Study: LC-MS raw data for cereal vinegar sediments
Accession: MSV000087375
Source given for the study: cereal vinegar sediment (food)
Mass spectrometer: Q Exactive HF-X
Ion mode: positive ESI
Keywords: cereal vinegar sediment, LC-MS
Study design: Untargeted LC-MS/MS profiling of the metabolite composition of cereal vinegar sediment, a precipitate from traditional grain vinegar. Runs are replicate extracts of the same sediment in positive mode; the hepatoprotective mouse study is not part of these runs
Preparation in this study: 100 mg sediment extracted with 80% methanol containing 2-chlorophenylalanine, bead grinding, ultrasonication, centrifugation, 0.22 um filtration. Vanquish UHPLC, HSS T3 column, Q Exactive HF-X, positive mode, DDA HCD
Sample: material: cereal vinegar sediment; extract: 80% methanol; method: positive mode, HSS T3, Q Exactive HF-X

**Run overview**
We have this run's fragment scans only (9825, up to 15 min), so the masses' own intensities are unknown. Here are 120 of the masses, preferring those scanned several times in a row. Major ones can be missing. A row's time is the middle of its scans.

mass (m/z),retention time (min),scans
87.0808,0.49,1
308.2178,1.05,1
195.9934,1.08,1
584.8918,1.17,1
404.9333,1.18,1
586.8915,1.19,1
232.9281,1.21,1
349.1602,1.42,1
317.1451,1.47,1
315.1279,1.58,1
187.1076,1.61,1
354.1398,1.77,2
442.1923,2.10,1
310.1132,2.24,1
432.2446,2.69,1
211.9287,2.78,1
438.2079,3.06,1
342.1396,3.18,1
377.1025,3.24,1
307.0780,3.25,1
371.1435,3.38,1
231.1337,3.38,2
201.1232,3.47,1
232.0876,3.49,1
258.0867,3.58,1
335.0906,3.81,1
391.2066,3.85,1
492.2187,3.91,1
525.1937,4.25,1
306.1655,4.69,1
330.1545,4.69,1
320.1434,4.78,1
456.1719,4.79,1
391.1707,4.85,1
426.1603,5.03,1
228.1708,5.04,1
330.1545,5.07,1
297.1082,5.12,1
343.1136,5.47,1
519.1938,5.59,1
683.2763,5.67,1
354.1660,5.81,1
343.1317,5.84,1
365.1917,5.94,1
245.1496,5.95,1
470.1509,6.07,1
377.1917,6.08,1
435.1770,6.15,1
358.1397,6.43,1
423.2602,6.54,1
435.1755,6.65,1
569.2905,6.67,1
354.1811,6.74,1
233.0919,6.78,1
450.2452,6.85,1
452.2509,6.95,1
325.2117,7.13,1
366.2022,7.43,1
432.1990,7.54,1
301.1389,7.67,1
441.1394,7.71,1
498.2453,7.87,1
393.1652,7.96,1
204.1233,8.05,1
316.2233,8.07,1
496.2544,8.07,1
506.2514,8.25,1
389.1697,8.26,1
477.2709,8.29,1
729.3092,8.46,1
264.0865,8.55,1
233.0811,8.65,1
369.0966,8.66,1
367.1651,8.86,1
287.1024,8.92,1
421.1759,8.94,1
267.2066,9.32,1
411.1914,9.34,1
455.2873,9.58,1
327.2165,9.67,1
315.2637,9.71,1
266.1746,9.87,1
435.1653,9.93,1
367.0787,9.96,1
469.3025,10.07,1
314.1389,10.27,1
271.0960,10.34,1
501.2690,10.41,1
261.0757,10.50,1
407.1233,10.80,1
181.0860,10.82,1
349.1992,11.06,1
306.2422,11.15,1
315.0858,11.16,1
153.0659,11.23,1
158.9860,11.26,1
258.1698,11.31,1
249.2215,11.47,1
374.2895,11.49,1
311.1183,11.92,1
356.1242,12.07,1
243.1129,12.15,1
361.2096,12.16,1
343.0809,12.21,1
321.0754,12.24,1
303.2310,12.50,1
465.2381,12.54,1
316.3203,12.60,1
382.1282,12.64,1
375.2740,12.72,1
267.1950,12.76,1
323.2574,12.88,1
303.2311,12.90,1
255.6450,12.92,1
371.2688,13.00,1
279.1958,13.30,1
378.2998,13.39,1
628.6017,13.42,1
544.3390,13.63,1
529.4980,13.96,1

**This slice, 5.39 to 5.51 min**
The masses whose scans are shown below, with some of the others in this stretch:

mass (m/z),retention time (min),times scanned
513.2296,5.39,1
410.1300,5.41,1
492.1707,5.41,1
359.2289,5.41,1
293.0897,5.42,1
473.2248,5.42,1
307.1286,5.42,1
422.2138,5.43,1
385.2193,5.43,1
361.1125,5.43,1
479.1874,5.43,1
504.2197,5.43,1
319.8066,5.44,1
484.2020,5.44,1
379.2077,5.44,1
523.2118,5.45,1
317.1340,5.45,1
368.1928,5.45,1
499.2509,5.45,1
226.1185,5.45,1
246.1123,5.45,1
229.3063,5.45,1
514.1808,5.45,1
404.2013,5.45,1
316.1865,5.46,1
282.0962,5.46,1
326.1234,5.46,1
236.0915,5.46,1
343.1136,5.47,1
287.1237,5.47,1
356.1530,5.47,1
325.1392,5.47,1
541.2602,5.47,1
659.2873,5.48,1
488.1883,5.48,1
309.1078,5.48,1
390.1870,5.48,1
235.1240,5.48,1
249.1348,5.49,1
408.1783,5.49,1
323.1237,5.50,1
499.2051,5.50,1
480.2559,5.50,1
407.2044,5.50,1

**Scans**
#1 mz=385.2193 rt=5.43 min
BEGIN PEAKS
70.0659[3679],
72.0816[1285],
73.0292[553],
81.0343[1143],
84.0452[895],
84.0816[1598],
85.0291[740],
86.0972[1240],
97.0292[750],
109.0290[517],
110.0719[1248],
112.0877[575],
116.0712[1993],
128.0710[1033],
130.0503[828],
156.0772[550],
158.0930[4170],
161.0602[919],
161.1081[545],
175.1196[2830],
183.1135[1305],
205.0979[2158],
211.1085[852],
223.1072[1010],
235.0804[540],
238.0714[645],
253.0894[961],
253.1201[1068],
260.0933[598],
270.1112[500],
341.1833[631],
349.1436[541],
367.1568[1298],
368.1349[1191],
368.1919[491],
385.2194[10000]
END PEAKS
Tentatively PyroGlu-Val-Arg, CC(C)C(NC(=O)C1CCC(=O)N1)C(=O)NC(CCCN=C(N)N)C(=O)O or a related isomer (C16H28N6O5, [M+H]+).
Fragment ions:
- 385.2194 C16H29N6O5+ precursor
- 341.1833 C15H25N4O5+ loss of CH4N2
- 238.0714 C11H12NO5+
- 223.1072 C9H13N5O2+•
- 211.1085 C10H15N2O3+
- 205.0979 C11H13N2O2+
- 183.1135 C9H15N2O2+
- 175.1196 C6H15N4O2+
- 161.1081 C10H13N2+
- 161.0602 C10H9O2+
- 158.0930 C6H12N3O2+
- 156.0772 C6H10N3O2+
- 130.0503 C5H8NO3+
- 128.0710 C6H10NO2+
- 116.0712 C5H10NO2+
- 112.0877 C5H10N3+
- 110.0719 C5H8N3+
- 109.0290 C6H5O2+
- 97.0292 C5H5O2+
- 86.0972 C5H12N+
- 85.0291 C4H5O2+
- 84.0816 C5H10N+
- 84.0452 C4H6NO+
- 81.0343 C5H5O+
- 73.0292 C3H5O2+
- 72.0816 C4H10N+
- 70.0659 C4H8N+
Chance of each structure for C16H28N6O5 [M+H]+:
- 0.16 PyroGlu-Val-Arg, CC(C)C(NC(=O)C1CCC(=O)N1)C(=O)NC(CCCN=C(N)N)C(=O)O
- 0.84 not listed

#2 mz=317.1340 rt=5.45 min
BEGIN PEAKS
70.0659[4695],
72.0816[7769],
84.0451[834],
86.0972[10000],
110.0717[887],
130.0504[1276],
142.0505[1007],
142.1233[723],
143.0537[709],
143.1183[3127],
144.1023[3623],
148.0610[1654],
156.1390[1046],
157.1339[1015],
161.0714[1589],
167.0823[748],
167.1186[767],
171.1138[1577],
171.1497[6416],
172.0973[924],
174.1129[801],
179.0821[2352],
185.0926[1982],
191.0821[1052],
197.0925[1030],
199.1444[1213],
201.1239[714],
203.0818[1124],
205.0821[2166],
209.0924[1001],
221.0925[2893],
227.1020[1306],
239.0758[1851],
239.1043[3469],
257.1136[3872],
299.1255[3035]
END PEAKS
Best ion formula, uncertain: C13H21N2O7+.
Fragment ions:
- 299.1255 C13H19N2O6+ loss of H2O
- 257.1136 C11H17N2O5+ loss of C2H4O2
- 239.1043 C11H15N2O4+ loss of C2H6O3
- 221.0925 C11H13N2O3+
- 209.0924 C10H13N2O3+
- 205.0821 C7H13N2O5+
- 203.0818 C11H11N2O2+
- 201.1239 C9H17N2O3+
- 199.1444 C10H19N2O2+
- 197.0925 C9H13N2O3+
- 191.0821 C10H11N2O2+
- 185.0926 C8H13N2O3+
- 179.0821 C9H11N2O2+
- 174.1129 C8H16NO3+
- 172.0973 C8H14NO3+
- 171.1497 C9H19N2O+
- 171.1138 C8H15N2O2+
- 167.1186 C9H15N2O+
- 167.0823 C8H11N2O2+
- 161.0714 C9H9N2O+
- 157.1339 C8H17N2O+
- 156.1390 C9H18NO+
- 148.0610 C5H10NO4+
- 144.1023 C7H14NO2+
- 143.1183 C7H15N2O+
- 142.1233 C8H16NO+
- 142.0505 C6H8NO3+
- 130.0504 C5H8NO3+
- 86.0972 C5H12N+
- 84.0451 C4H6NO+
- 72.0816 C4H10N+
- 70.0659 C4H8N+

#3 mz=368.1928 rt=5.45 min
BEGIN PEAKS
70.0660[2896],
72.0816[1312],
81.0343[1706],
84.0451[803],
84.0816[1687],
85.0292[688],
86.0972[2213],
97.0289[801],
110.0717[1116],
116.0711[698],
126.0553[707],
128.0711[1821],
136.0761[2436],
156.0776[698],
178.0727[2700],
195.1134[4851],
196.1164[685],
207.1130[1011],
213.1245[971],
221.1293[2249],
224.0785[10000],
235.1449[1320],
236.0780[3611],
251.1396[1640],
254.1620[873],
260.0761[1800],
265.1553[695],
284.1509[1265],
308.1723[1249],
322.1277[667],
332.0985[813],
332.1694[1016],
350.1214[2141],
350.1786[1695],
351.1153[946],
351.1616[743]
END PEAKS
Elutes with scan 1, and the two masses fit one molecule, C16H28N6O5, as [M+H]+ there and [M+H-NH3]+ here. From this scan alone: Mass differences fit C2H4O2 to 308.1723. Tentative formulas, best first: C16H26N5O5+, score 0.75. Top candidate: [M+H]+ of C16H25N5O5. If C16H26N5O5+: assigned product ions: 308.1723 C14H22N5O3+, 265.1553 C14H21N2O3+, 254.1620 C11H20N5O2+, 251.1396 C13H19N2O3+, 236.0780 C9H10N5O3+, 235.1449 C13H19N2O2+, 224.0785 C8H10N5O3+, 221.1293 C12H17N2O2+, 213.1245 C10H17N2O3+, 207.1130 C11H15N2O2+, 195.1134 C10H15N2O2+, 156.0776 C6H10N3O2+, 136.0761 C8H10NO+, 128.0711 C6H10NO2+, 126.0553 C6H8NO2+, 116.0711 C5H10NO2+, 110.0717 C5H8N3+, 97.0289 C5H5O2+, 86.0972 C5H12N+, 85.0292 C4H5O2+, 84.0816 C5H10N+, 84.0451 C4H6NO+, 81.0343 C5H5O+, 72.0816 C4H10N+, 70.0660 C4H8N+. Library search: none.

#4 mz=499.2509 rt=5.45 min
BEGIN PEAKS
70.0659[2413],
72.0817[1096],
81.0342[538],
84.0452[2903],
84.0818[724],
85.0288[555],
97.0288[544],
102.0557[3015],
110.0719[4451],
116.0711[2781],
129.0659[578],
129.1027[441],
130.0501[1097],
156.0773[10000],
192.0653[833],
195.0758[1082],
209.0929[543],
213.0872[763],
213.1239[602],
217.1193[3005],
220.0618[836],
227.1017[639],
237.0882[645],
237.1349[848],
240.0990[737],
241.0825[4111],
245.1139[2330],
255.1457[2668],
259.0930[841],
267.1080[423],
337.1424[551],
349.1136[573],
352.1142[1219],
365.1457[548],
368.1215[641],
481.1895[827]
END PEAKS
Best ion formula, uncertain: C21H35N6O8+. This spectrum alone may not be enough to confirm it.
Fragment ions:
- 368.1215 C14H18N5O7+
- 365.1457 C16H21N4O6+
- 267.1080 C10H19O8+
- 259.0930 C10H15N2O6+
- 245.1139 C10H17N2O5+
- 241.0825 C10H13N2O5+
- 240.0990 C10H14N3O4+
- 237.0882 C11H13N2O4+
- 217.1193 C9H17N2O4+
- 213.1239 C10H17N2O3+
- 213.0872 C9H13N2O4+
- 209.0929 C10H13N2O3+
- 195.0758 C7H9N5O2+•
- 156.0773 C6H10N3O2+
- 130.0501 C5H8NO3+
- 129.1027 C6H13N2O+
- 129.0659 C5H9N2O2+
- 116.0711 C5H10NO2+
- 110.0719 C5H8N3+
- 102.0557 C4H8NO2+
- 97.0288 C5H5O2+
- 85.0288 C4H5O2+
- 84.0818 C5H10N+
- 84.0452 C4H6NO+
- 81.0342 C5H5O+
- 72.0817 C4H10N+
- 70.0659 C4H8N+

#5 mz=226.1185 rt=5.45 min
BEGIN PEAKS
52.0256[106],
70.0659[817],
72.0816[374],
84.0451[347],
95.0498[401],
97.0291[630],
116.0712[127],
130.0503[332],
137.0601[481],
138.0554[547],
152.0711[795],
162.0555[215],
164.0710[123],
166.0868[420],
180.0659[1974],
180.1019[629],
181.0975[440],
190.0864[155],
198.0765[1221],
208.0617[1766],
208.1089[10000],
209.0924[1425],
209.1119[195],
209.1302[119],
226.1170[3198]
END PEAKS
Composition C10H16N3O3+; not identified further.
Fragment ions:
- 226.1170 C10H16N3O3+ precursor
- 209.0924 C10H13N2O3+ loss of NH3
- 208.1089 C10H14N3O2+ loss of H2O
- 181.0975 C9H13N2O2+ loss of CH3NO
- 180.0659 C9H10NO3+ loss of CH6N2
- 166.0868 C9H12NO2+ loss of CH4N2O
- 152.0711 C8H10NO2+ loss of C2H6N2O
- 138.0554 C7H8NO2+ loss of C3H8N2O
- 137.0601 C8H9O2+ loss of C2H7N3O
- 97.0291 C5H5O2+
- 95.0498 C6H7O+
- 70.0659 C4H8N+

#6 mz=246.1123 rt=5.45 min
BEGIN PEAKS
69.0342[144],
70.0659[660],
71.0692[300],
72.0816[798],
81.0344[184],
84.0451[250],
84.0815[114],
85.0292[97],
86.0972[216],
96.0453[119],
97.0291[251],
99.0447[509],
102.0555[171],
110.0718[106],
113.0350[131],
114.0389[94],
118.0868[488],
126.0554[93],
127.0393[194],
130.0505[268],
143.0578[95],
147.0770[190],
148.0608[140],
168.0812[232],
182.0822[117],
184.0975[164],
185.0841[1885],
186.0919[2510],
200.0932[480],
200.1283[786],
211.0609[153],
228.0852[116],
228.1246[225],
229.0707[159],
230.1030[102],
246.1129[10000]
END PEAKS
Best ion formula, uncertain: C14H16NO3+.
Fragment ions:
- 246.1129 C14H16NO3+ precursor
- 186.0919 C12H12NO+ loss of C2H4O2
- 185.0841 C12H11NO+•
- 182.0822 C9H12NO3+ loss of C5H4
- 168.0812 C12H10N+ loss of C2H6O3
- 130.0505 C5H8NO3+
- 127.0393 C6H7O3+
- 102.0555 C4H8NO2+
- 99.0447 C5H7O2+
- 97.0291 C5H5O2+
- 96.0453 C5H6NO+
- 84.0815 C5H10N+
- 84.0451 C4H6NO+
- 81.0344 C5H5O+
- 72.0816 C4H10N+
- 70.0659 C4H8N+
- 69.0342 C4H5O+

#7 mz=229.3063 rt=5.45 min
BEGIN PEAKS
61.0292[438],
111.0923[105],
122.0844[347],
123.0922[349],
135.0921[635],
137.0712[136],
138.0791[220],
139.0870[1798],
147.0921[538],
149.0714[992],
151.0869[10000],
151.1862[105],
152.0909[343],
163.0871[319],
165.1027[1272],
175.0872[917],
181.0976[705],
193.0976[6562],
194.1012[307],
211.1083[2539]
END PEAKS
Formula: undetermined. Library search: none.

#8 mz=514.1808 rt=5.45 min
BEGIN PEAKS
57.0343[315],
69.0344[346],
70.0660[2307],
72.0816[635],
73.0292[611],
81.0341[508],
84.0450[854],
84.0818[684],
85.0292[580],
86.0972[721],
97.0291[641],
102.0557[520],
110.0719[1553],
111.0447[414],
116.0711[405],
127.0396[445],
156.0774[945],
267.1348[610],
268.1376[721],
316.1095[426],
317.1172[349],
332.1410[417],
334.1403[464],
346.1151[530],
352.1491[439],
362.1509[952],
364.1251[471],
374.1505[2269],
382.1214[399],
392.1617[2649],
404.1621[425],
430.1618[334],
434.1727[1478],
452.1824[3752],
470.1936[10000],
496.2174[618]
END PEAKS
Mass differences fit CO2 to 470.1936. By mass alone: 156.0774 C6H10N3O2+, 110.0719 C5H8N3+, 102.0557 C4H8NO2+, 97.0291 C5H5O2+, 86.0972 C5H12N+, 85.0292 C4H5O2+, 84.0818 C5H10N+, 84.0450 C4H6NO+, 81.0341 C5H5O+, 73.0292 C3H5O2+, 72.0816 C4H10N+, 70.0660 C4H8N+. Commonly read as 110.0719 (histidine immonium), 70.0660 (proline immonium), though other structures fit. Formula: undetermined. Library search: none.

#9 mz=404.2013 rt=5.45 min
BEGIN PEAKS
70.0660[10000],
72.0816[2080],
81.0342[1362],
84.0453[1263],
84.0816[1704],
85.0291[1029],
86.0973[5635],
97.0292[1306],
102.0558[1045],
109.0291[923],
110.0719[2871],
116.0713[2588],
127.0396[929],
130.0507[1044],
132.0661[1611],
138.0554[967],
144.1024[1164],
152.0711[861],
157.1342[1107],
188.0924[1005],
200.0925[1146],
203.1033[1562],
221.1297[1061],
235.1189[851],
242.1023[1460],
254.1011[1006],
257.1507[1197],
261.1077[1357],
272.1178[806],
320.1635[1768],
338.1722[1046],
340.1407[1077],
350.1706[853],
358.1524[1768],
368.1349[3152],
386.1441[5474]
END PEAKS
By mass alone: 157.1342 C8H17N2O+, 152.0711 C8H10NO2+, 144.1024 C7H14NO2+, 138.0554 C7H8NO2+, 132.0661 C5H10NO3+, 130.0507 C5H8NO3+, 127.0396 C6H7O3+, 116.0713 C5H10NO2+, 110.0719 C5H8N3+, 109.0291 C6H5O2+, 102.0558 C4H8NO2+, 97.0292 C5H5O2+, 86.0973 C5H12N+, 85.0291 C4H5O2+, 84.0816 C5H10N+, 84.0453 C4H6NO+, 81.0342 C5H5O+, 72.0816 C4H10N+, 70.0660 C4H8N+. Commonly read as 110.0719 (histidine immonium), 86.0973 (leucine or isoleucine immonium), 84.0816 (lysine or pipecolate immonium), though other structures fit. Formula: undetermined. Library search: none.

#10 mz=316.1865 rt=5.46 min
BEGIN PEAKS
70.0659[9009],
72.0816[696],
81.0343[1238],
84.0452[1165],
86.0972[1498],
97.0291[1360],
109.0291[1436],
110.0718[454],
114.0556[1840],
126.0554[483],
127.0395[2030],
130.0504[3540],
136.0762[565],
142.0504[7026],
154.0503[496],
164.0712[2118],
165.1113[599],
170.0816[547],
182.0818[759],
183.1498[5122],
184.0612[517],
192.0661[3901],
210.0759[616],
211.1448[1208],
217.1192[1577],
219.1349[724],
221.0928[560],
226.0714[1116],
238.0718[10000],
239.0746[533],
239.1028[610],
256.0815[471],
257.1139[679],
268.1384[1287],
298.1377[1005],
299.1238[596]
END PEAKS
Composition C14H26N3O5+; not identified further. This ion alone may not settle the call.
Fragment ions:
- 257.1139 C11H17N2O5+ loss of C3H9N
- 239.1028 C11H15N2O4+
- 221.0928 C11H13N2O3+
- 219.1349 C9H19N2O4+ loss of C5H7NO
- 217.1192 C9H17N2O4+ loss of C5H9NO
- 211.1448 C11H19N2O2+
- 184.0612 C8H10NO4+
- 183.1498 C10H19N2O+
- 182.0818 C9H12NO3+
- 170.0816 C8H12NO3+
- 164.0712 C9H10NO2+
- 154.0503 C7H8NO3+
- 142.0504 C6H8NO3+
- 136.0762 C8H10NO+
- 130.0504 C5H8NO3+
- 127.0395 C6H7O3+
- 126.0554 C6H8NO2+
- 114.0556 C5H8NO2+
- 110.0718 C5H8N3+
- 109.0291 C6H5O2+
- 97.0291 C5H5O2+
- 86.0972 C5H12N+
- 84.0452 C4H6NO+
- 81.0343 C5H5O+
- 72.0816 C4H10N+
- 70.0659 C4H8N+

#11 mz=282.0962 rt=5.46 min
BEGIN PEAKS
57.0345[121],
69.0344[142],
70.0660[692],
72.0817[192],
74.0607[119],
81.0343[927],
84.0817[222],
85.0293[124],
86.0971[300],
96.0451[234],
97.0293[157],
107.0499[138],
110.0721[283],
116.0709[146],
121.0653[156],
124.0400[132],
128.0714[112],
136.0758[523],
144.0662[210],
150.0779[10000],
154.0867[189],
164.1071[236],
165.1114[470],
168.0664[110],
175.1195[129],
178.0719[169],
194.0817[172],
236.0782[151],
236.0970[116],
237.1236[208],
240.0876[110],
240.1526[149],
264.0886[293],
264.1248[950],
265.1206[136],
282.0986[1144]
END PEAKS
By mass alone: 150.0779 C6H8N5+, 81.0343 C5H5O+, 70.0660 C4H8N+. Formula: undetermined. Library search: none.

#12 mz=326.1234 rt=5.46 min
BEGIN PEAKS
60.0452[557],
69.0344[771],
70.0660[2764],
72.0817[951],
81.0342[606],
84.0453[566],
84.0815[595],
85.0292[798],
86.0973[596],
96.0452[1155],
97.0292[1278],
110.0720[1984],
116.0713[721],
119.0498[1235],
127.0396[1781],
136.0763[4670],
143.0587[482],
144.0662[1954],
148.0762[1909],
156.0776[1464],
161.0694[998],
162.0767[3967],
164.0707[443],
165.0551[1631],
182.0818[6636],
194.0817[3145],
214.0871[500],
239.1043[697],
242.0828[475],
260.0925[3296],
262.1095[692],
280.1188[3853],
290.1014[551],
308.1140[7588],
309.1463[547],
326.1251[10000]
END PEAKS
Best ion formula, uncertain: C15H20NO7+.
Fragment ions:
- 326.1251 C15H20NO7+ precursor
- 308.1140 C15H18NO6+ loss of H2O
- 280.1188 C14H18NO5+ loss of CH2O2
- 262.1095 C14H16NO4+ loss of CH2O2 + H2O
- 260.0925 C14H14NO4+
- 242.0828 C14H12NO3+
- 214.0871 C13H12NO2+
- 194.0817 C10H12NO3+
- 182.0818 C9H12NO3+
- 165.0551 C9H9O3+
- 164.0707 C9H10NO2+
- 162.0767 C6H12NO4+
- 148.0762 C9H10NO+
- 144.0662 C6H10NO3+
- 136.0763 C8H10NO+
- 127.0396 C6H7O3+
- 119.0498 C8H7O+
- 116.0713 C5H10NO2+
- 97.0292 C5H5O2+
- 96.0452 C5H6NO+
- 86.0973 C5H12N+
- 85.0292 C4H5O2+
- 84.0815 C5H10N+
- 84.0453 C4H6NO+
- 81.0342 C5H5O+
- 72.0817 C4H10N+
- 70.0660 C4H8N+
- 69.0344 C4H5O+
- 60.0452 C2H6NO+

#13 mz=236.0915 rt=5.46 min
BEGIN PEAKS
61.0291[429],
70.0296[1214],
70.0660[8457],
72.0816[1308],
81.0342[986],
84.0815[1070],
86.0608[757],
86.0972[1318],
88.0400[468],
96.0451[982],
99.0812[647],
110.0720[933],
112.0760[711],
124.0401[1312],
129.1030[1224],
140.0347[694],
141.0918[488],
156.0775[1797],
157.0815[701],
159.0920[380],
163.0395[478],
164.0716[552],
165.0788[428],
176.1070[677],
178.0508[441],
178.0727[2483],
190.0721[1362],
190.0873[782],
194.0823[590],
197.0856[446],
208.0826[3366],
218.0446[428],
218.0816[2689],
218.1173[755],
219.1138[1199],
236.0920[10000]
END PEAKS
Composition C12H14NO4+; not identified further. This scan alone may not settle the call.
Fragment ions:
- 236.0920 C12H14NO4+ precursor
- 218.0816 C12H12NO3+ loss of H2O
- 194.0823 C10H12NO3+ loss of C2H2O
- 190.0873 C11H12NO2+ loss of CH2O2
- 178.0508 C9H8NO3+ loss of C3H6O
- 164.0716 C9H10NO2+ loss of C3H4O2
- 163.0395 C9H7O3+ loss of C3H7NO
- 140.0347 C6H6NO3+ loss of C6H8O
- 124.0401 C6H6NO2+
- 112.0760 C6H10NO+
- 99.0812 C6H11O+
- 96.0451 C5H6NO+
- 88.0400 C3H6NO2+
- 86.0608 C4H8NO+
- 84.0815 C5H10N+
- 81.0342 C5H5O+
- 72.0816 C4H10N+
- 70.0660 C4H8N+
- 70.0296 C3H4NO+
- 61.0291 C2H5O2+

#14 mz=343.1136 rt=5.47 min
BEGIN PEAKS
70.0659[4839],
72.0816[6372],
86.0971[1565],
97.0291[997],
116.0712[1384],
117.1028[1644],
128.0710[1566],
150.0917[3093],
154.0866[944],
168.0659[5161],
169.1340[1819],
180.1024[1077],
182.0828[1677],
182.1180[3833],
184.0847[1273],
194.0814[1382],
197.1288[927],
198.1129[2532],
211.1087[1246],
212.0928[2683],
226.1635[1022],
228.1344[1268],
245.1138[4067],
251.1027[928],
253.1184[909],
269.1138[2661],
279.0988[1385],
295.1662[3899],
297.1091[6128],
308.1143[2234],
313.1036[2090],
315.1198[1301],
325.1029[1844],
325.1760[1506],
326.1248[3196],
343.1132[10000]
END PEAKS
Best ion formula, uncertain: C14H19N2O8+.
Fragment ions:
- 343.1132 C14H19N2O8+ precursor
- 315.1198 C13H19N2O7+ loss of CO
- 313.1036 C13H17N2O7+ loss of CH2O
- 297.1091 C13H17N2O6+ loss of CH2O2
- 279.0988 C13H15N2O5+ loss of CH2O2 + H2O
- 269.1138 C12H17N2O5+ loss of C2H2O3
- 245.1138 C10H17N2O5+ loss of C4H2O3
- 212.0928 C10H14NO4+
- 211.1087 C10H15N2O3+
- 198.1129 C10H16NO3+
- 197.1288 C10H17N2O2+
- 194.0814 C10H12NO3+
- 184.0847 C8H12N2O3+•
- 182.1180 C10H16NO2+
- 182.0828 C9H12NO3+
- 180.1024 C10H14NO2+
- 168.0659 C8H10NO3+
- 154.0866 C8H12NO2+
- 150.0917 C9H12NO+
- 128.0710 C6H10NO2+
- 117.1028 C5H13N2O+
- 116.0712 C5H10NO2+
- 97.0291 C5H5O2+
- 86.0971 C5H12N+
- 72.0816 C4H10N+
- 70.0659 C4H8N+

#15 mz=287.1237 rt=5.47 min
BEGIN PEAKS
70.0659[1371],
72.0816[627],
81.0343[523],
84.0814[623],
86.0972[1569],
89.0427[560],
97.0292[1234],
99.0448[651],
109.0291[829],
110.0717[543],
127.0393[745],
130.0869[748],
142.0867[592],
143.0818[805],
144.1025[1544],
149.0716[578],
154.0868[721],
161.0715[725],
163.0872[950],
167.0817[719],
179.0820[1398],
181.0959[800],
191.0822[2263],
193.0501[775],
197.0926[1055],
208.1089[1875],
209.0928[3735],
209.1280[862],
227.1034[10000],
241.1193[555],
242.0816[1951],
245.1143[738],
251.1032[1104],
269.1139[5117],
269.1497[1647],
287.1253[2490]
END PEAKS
Composition C12H19N2O6+; not identified further.
Fragment ions:
- 287.1253 C12H19N2O6+ precursor
- 269.1139 C12H17N2O5+ loss of H2O
- 251.1032 C12H15N2O4+ loss of 2 H2O
- 245.1143 C10H17N2O5+ loss of C2H2O
- 241.1193 C11H17N2O4+ loss of CH2O2
- 227.1034 C10H15N2O4+ loss of C2H4O2
- 209.0928 C10H13N2O3+ loss of C2H6O3
- 197.0926 C9H13N2O3+ loss of C3H6O3
- 193.0501 C10H9O4+
- 191.0822 C10H11N2O2+
- 179.0820 C9H11N2O2+
- 167.0817 C8H11N2O2+
- 163.0872 C9H11N2O+
- 161.0715 C9H9N2O+
- 154.0868 C8H12NO2+
- 149.0716 C8H9N2O+
- 144.1025 C7H14NO2+
- 143.0818 C6H11N2O2+
- 142.0867 C7H12NO2+
- 130.0869 C6H12NO2+
- 127.0393 C6H7O3+
- 109.0291 C6H5O2+
- 99.0448 C5H7O2+
- 97.0292 C5H5O2+
- 86.0972 C5H12N+
- 84.0814 C5H10N+
- 81.0343 C5H5O+
- 72.0816 C4H10N+
- 70.0659 C4H8N+

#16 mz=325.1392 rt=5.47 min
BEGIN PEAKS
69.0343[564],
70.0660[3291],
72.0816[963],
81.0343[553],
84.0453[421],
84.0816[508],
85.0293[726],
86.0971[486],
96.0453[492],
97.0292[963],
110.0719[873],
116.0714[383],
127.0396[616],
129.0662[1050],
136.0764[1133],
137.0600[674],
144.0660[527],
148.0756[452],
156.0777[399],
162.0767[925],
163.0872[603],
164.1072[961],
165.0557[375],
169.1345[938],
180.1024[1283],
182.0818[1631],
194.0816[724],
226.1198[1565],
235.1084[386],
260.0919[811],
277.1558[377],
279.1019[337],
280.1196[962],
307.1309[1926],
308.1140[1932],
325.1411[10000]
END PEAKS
Best ion formula, uncertain: C15H21N2O6+.
Fragment ions:
- 325.1411 C15H21N2O6+ precursor
- 308.1140 C15H18NO6+ loss of NH3
- 307.1309 C15H19N2O5+ loss of H2O
- 280.1196 C14H18NO5+ loss of CH3NO
- 260.0919 C14H14NO4+
- 235.1084 C12H15N2O3+ loss of C3H6O3
- 194.0816 C10H12NO3+
- 182.0818 C9H12NO3+
- 180.1024 C10H14NO2+
- 169.1345 C9H17N2O+
- 165.0557 C9H9O3+
- 164.1072 C10H14NO+
- 163.0872 C9H11N2O+
- 162.0767 C6H12NO4+
- 148.0756 C9H10NO+
- 144.0660 C6H10NO3+
- 137.0600 C8H9O2+
- 136.0764 C8H10NO+
- 129.0662 C5H9N2O2+
- 127.0396 C6H7O3+
- 116.0714 C5H10NO2+
- 97.0292 C5H5O2+
- 96.0453 C5H6NO+
- 86.0971 C5H12N+
- 85.0293 C4H5O2+
- 84.0816 C5H10N+
- 84.0453 C4H6NO+
- 81.0343 C5H5O+
- 72.0816 C4H10N+
- 70.0660 C4H8N+
- 69.0343 C4H5O+

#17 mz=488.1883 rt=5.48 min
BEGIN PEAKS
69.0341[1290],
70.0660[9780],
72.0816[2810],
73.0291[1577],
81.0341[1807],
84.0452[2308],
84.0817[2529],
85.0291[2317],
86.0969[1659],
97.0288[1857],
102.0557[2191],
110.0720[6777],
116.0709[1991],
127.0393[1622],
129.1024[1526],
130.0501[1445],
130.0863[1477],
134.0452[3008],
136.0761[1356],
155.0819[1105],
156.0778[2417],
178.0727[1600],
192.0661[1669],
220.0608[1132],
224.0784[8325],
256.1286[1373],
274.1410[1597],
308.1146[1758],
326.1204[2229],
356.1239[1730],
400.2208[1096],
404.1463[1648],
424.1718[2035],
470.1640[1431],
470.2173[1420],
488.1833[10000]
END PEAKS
By mass alone: 156.0778 C6H10N3O2+, 155.0819 C7H11N2O2+, 136.0761 C8H10NO+, 130.0501 C5H8NO3+, 127.0393 C6H7O3+, 116.0709 C5H10NO2+, 110.0720 C5H8N3+, 102.0557 C4H8NO2+, 97.0288 C5H5O2+, 86.0969 C5H12N+, 85.0291 C4H5O2+, 84.0817 C5H10N+, 84.0452 C4H6NO+, 81.0341 C5H5O+, 73.0291 C3H5O2+, 72.0816 C4H10N+, 70.0660 C4H8N+, 69.0341 C4H5O+. Commonly read as 110.0720 (histidine immonium), 86.0969 (leucine or isoleucine immonium), 84.0817 (lysine or pipecolate immonium), though other structures fit. Tentative formulas, best first: C20H30N3O11+, score 0.16. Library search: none.

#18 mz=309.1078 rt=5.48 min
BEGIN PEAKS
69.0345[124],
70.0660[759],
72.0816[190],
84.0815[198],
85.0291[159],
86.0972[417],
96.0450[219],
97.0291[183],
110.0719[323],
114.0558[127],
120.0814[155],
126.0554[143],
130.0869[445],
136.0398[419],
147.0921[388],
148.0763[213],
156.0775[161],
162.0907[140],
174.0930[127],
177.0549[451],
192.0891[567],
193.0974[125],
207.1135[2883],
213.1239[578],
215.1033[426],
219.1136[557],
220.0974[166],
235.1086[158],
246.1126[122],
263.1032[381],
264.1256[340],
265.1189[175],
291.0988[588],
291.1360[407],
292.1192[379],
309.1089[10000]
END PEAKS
Best ion formula, uncertain: C14H17N2O6+.
Fragment ions:
- 309.1089 C14H17N2O6+ precursor
- 291.0988 C14H15N2O5+ loss of H2O
- 265.1189 C13H17N2O4+ loss of CO2
- 263.1032 C13H15N2O4+ loss of CH2O2
- 235.1086 C12H15N2O3+ loss of C2H2O3
- 220.0974 C12H14NO3+ loss of C2H3NO3
- 219.1136 C12H15N2O2+ loss of C2H2O4
- 207.1135 C11H15N2O2+
- 193.0974 C10H13N2O2+
- 177.0549 C10H9O3+
- 174.0930 C11H12NO+
- 148.0763 C9H10NO+
- 147.0921 C9H11N2+
- 136.0398 C7H6NO2+
- 130.0869 C6H12NO2+
- 126.0554 C6H8NO2+
- 120.0814 C8H10N+
- 114.0558 C5H8NO2+
- 97.0291 C5H5O2+
- 96.0450 C5H6NO+
- 86.0972 C5H12N+
- 85.0291 C4H5O2+
- 84.0815 C5H10N+
- 72.0816 C4H10N+
- 70.0660 C4H8N+
- 69.0345 C4H5O+
Chance of each structure for C14H16N2O6 [M+H]+:
- 0.15 Indicaxanthin, O=C([O-])C1=CC(=CC=[N+]2CCCC2C(=O)O)CC(C(=O)O)N1
- 0.08 O=C(O)C1=NC(C(=O)O)CC(C=CN2CCCC2C(=O)O)=C1
- 0.77 not listed

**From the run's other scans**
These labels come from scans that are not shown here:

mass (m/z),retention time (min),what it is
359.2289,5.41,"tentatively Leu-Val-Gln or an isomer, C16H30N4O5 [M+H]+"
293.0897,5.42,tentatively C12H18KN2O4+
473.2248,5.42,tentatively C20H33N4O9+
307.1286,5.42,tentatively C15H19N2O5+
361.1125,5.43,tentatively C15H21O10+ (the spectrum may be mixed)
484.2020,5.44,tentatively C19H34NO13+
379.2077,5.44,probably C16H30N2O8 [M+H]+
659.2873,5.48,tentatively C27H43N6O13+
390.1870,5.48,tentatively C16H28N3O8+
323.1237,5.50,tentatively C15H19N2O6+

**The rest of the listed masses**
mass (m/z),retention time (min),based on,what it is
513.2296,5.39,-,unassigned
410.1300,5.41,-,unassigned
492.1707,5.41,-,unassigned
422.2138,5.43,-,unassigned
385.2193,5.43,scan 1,"tentatively PyroGlu-Val-Arg or an isomer, C16H28N6O5 [M+H]+"
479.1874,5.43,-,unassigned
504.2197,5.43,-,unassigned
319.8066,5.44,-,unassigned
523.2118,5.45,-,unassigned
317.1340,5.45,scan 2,tentatively C13H21N2O7+
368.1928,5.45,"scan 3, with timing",probably [M+H-NH3]+ of the molecule that gives 385.2193 (tentatively PyroGlu-Val-Arg or an isomer)
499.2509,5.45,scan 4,tentatively C21H35N6O8+
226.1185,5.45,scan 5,C10H16N3O3+
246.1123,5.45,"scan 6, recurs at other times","tentatively C14H16NO3+ (perhaps background, or a peak's tail)"
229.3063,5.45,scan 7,unassigned
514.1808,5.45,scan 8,unassigned
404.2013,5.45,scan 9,unassigned
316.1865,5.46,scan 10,probably C14H26N3O5+
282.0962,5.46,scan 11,unassigned
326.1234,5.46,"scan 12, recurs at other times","tentatively C15H20NO7+ (perhaps background, or a peak's tail)"
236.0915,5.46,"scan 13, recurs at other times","probably C12H14NO4+ (perhaps background, or a peak's tail)"
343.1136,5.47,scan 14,tentatively C14H19N2O8+
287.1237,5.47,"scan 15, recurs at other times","C12H19N2O6+ (perhaps background, or a peak's tail)"
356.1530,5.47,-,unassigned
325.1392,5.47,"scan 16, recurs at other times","tentatively C15H21N2O6+ (perhaps background, or a peak's tail)"
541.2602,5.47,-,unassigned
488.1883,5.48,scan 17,unassigned
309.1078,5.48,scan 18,tentatively C14H17N2O6+
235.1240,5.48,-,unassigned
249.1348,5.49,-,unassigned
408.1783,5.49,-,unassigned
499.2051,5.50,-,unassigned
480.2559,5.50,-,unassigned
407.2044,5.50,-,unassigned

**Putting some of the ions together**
- At 5.43 min, 2 masses probably come from one molecule, tentatively PyroGlu-Val-Arg or an isomer (C16H28N6O5): 385.2193 [M+H]+ and 368.1928 [M+H-NH3]+.